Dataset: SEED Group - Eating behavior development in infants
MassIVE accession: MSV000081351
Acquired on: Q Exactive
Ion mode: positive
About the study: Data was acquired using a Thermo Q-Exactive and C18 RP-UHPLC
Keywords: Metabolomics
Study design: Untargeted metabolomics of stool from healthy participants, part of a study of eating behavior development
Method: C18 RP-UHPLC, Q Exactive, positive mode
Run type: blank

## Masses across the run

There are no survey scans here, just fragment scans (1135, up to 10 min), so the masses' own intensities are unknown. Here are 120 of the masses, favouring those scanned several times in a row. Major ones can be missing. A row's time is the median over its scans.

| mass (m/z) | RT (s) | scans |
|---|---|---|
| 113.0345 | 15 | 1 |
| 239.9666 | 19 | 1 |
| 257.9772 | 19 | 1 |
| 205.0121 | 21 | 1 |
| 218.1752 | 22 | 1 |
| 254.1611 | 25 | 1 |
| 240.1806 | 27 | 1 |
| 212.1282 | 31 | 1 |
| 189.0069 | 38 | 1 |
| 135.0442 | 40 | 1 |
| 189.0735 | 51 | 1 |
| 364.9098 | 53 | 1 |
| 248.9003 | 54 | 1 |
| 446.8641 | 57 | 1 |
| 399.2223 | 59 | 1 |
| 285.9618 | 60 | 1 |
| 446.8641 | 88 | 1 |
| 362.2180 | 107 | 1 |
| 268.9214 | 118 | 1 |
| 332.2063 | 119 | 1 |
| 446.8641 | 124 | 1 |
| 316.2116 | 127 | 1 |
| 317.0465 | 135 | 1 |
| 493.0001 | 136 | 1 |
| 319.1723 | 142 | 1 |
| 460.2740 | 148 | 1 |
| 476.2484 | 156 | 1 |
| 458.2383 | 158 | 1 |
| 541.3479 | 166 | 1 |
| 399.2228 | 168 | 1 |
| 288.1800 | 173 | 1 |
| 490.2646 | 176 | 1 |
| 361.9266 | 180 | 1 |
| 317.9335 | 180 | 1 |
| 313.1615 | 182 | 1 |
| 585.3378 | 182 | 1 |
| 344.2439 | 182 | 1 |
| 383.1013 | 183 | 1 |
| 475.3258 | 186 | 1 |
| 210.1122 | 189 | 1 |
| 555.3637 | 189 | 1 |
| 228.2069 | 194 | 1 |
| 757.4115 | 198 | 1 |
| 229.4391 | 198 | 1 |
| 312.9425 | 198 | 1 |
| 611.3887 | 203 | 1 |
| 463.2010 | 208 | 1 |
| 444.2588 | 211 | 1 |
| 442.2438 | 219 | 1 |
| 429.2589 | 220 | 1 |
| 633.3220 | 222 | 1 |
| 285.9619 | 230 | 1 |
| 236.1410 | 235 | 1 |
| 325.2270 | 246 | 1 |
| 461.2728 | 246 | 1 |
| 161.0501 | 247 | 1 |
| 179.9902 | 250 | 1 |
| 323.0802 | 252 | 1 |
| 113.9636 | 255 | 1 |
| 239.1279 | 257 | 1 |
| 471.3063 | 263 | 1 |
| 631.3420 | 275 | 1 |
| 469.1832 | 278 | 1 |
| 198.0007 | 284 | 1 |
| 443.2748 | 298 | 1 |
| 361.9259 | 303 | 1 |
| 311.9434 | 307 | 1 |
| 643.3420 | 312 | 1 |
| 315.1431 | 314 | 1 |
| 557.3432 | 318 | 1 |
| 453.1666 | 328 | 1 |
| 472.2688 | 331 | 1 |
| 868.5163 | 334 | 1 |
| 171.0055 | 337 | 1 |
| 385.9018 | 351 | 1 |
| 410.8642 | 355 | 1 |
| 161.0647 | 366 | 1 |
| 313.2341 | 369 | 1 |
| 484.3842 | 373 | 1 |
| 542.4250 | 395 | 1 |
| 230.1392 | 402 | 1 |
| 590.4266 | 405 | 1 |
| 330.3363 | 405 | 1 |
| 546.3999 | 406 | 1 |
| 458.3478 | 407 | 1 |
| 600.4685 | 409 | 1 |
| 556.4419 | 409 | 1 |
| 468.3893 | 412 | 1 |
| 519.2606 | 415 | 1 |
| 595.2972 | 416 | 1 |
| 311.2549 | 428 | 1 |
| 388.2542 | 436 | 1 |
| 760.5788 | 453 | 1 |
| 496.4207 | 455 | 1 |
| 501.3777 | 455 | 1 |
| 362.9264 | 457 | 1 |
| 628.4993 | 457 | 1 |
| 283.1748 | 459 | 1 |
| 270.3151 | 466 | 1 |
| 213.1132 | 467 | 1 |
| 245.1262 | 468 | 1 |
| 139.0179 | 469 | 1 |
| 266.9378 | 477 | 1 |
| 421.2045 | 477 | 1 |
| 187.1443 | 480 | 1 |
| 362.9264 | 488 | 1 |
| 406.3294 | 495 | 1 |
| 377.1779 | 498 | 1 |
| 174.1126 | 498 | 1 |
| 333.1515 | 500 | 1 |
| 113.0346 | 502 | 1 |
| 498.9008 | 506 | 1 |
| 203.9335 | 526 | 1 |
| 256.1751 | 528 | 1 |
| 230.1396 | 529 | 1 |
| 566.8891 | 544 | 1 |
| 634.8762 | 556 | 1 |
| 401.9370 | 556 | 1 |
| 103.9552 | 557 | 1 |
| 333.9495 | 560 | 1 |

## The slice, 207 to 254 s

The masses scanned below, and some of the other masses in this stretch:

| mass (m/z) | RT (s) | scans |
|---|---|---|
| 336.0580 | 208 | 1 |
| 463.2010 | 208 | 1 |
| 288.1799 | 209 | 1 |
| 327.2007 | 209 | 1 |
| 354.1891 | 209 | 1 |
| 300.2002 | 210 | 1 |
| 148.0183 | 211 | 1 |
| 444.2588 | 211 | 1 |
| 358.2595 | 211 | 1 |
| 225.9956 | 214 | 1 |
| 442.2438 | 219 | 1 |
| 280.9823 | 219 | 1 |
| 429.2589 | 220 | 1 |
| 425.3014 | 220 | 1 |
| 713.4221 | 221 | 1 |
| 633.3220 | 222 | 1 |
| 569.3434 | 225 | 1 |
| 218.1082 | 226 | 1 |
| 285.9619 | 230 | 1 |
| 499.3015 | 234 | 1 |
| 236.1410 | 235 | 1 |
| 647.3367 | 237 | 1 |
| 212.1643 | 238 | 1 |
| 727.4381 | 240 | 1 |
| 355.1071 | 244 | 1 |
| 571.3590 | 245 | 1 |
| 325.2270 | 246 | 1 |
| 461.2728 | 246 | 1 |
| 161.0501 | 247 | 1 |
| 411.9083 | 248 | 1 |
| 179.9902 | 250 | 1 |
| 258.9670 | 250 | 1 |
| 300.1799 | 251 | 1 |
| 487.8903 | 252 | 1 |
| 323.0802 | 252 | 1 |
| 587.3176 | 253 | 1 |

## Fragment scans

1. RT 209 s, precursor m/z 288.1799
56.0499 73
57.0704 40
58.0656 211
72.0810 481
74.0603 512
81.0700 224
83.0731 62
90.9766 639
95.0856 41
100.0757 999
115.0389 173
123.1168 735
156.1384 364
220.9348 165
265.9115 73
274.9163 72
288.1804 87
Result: Fragment formulas: 123.1168 C9H15+, 100.0757 C5H10NO+, 74.0603 C3H8NO+, 72.0810 C4H10N+. [M+H]+ of C14H25NO5, probably COC(=O)CCC(=O)OC1CC(C)(C)N(O)C(C)(C)C1. Estimated probability 0.72.
Ranked candidates for C14H25NO5 [M+H]+:
- COC(=O)CCC(=O)OC1CC(C)(C)N(O)C(C)(C)C1, p=0.72
- something else, p=0.28

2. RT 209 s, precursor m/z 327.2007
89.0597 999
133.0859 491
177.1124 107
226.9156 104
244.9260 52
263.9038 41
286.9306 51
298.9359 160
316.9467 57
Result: [M+H]+ of C14H30O8, probably heptaethylene glycol, OCCOCCOCCOCCOCCOCCOCCO. A better scan would help confirm this. Estimated probability 0.81.
Ranked candidates for C14H30O8 [M+H]+:
- heptaethylene glycol, OCCOCCOCCOCCOCCOCCOCCO, p=0.81
- something else, p=0.19

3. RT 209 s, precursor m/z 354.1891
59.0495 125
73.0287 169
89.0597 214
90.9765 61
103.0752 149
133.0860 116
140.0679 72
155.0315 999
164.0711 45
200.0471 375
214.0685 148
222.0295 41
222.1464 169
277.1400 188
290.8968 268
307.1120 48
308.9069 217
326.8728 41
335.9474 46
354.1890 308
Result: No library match. No formula scored well. Neutral losses: C5H8O4 to 222.1464. Fragments with one fitting formula: 133.0860 C6H13O3+, 103.0752 C5H11O2+, 89.0597 C4H9O2+, 73.0287 C3H5O2+, 59.0495 C3H7O+.

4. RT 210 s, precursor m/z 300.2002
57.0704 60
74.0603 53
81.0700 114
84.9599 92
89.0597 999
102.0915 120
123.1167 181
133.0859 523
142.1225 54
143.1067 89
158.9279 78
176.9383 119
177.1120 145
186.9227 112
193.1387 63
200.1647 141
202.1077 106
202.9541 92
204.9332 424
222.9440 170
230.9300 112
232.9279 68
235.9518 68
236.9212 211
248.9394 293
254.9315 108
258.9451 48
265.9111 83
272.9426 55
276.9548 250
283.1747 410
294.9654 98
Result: Assigned product ions: 283.1747 C12H27O7+, 200.1647 C11H22NO2+, 133.0859 C6H13O3+, 123.1167 C9H15+, 89.0597 C4H9O2+, 81.0700 C6H9+. [M+NH4]+ of C12H26O7, probably Hexaethylene glycol, OCCOCCOCCOCCOCCOCCO. Estimated probability 0.80.
Ranked candidates for C12H26O7 [M+NH4]+:
- Hexaethylene glycol, OCCOCCOCCOCCOCCOCCO, p=0.80
- something else, p=0.20

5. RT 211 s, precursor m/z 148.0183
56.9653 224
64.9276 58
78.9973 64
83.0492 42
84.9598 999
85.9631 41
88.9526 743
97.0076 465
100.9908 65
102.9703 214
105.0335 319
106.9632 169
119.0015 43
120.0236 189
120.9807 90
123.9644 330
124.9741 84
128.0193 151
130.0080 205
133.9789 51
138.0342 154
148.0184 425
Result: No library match. No formula scored well. Neutral losses: H2O to 130.0080, CO to 120.0236.

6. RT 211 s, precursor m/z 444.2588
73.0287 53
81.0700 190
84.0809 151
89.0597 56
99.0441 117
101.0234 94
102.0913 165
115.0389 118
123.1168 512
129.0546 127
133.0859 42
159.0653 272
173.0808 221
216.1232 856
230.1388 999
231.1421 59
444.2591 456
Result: Assigned product ions: 230.1388 C11H20NO4+, 216.1232 C10H18NO4+, 123.1168 C9H15+. Ion formula probably C22H38NO8+. Estimated probability 0.69.
Ranked candidates for C22H37NO8 [M+H]+:
- CCOC(=O)CCC(=O)OCCN1C(C)(C)CC(OC(=O)CCC(=O)OC)CC1(C)C (in silico), p=0.12
- something else, p=0.88

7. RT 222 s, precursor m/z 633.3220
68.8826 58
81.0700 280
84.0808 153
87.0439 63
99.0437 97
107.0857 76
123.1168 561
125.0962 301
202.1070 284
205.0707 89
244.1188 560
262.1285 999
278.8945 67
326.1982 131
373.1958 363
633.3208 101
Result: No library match. Formula candidates: C29H49N2O13+ 0.17. Fragments with one fitting formula: 125.0962 C8H13O+, 123.1168 C9H15+, 107.0857 C8H11+, 84.0808 C5H10N+, 81.0700 C6H9+.

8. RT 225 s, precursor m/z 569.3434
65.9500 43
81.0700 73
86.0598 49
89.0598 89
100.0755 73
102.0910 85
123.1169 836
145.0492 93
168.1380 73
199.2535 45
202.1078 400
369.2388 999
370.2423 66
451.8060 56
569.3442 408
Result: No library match. Formula candidates: C29H49N2O9+ 0.72. Assuming C29H49N2O9+: fragments: 369.2388 C19H33N2O5+, 123.1169 C9H15+.

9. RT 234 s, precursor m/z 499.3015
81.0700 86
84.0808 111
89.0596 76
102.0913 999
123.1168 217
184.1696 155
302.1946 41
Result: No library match. Formula candidates: C25H43N2O8+ 0.39. Fragments with one fitting formula: 123.1168 C9H15+, 102.0913 C5H12NO+, 89.0596 C4H9O2+, 84.0808 C5H10N+, 81.0700 C6H9+.

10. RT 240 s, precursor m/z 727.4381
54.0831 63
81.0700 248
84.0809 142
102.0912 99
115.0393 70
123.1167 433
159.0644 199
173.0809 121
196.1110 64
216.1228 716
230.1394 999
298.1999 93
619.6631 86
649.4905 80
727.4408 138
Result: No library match. No formula scored well. Fragments with one fitting formula: 123.1167 C9H15+, 115.0393 C5H7O3+, 102.0912 C5H12NO+, 84.0809 C5H10N+, 81.0700 C6H9+.

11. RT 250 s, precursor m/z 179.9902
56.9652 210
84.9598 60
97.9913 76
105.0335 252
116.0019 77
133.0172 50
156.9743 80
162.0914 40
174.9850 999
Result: Likely calcium adduct ion: CaC5H6N3S+. Estimated probability 0.62.

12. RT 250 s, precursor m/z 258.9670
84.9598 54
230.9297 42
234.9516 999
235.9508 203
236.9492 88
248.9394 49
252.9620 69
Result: Reads as inorganic or metal-containing ion. Estimated probability 0.80.

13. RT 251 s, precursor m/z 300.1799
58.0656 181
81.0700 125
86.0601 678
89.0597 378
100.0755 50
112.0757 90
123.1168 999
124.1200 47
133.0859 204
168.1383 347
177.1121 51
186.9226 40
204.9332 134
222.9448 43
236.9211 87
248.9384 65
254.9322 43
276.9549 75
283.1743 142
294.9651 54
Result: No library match. Formula candidates: C15H26NO5+ 0.40. Neutral losses: C5H8O4 to 168.1383. Fragments with one fitting formula: 168.1383 C10H18NO+, 133.0859 C6H13O3+, 123.1168 C9H15+, 89.0597 C4H9O2+, 86.0601 C4H8NO+.

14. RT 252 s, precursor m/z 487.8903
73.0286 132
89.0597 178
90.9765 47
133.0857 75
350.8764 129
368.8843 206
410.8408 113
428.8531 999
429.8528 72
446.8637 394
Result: Reads as inorganic or metal-containing ion. Estimated probability 0.80.

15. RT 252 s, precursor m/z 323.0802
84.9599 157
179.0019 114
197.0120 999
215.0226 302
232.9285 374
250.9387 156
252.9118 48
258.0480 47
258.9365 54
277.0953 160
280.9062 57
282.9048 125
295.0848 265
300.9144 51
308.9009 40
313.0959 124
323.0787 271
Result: Reads as metal adduct ion. A better scan would help confirm this. Estimated probability 0.69.

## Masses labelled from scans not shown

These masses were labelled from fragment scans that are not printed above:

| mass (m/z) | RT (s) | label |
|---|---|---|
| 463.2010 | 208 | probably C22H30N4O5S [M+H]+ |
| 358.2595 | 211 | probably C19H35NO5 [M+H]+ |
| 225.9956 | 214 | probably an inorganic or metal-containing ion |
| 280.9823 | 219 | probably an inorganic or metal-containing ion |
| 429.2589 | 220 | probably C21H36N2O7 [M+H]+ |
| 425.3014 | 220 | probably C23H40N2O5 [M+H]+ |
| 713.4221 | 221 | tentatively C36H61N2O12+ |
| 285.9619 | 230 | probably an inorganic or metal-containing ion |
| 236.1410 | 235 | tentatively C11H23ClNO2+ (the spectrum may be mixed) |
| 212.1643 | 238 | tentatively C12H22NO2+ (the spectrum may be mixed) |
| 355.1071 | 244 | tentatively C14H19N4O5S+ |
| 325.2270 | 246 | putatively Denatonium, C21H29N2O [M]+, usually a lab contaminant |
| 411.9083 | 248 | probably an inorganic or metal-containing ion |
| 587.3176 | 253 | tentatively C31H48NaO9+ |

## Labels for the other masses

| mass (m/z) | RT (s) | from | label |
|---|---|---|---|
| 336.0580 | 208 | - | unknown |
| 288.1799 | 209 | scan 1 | likely COC(=O)CCC(=O)OC1CC(C)(C)N(O)C(C)(C)C1, C14H25NO5 [M+H]+, usually a lab contaminant |
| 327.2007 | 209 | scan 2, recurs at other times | likely heptaethylene glycol, C14H30O8 [M+H]+, usually a lab contaminant (perhaps background, or a peak's tail) |
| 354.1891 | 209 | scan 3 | unknown |
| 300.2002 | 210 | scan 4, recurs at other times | likely Hexaethylene glycol, C12H26O7 [M+NH4]+, usually a lab contaminant (perhaps background, or a peak's tail) |
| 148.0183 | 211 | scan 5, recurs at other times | unknown (perhaps background, or a peak's tail) |
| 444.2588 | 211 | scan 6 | tentatively C22H38NO8+ |
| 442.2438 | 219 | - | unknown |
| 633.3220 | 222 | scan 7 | unknown |
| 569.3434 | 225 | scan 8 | unknown |
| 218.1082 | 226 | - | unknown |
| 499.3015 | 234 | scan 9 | unknown |
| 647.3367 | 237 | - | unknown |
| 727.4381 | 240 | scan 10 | unknown |
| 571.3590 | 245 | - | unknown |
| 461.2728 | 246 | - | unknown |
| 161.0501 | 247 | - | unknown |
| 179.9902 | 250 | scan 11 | probably a calcium adduct ion |
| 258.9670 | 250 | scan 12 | probably an inorganic or metal-containing ion |
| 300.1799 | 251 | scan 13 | unknown |
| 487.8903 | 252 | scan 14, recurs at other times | probably an inorganic or metal-containing ion (perhaps background, or a peak's tail) |
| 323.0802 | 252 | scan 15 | probably a metal adduct ion |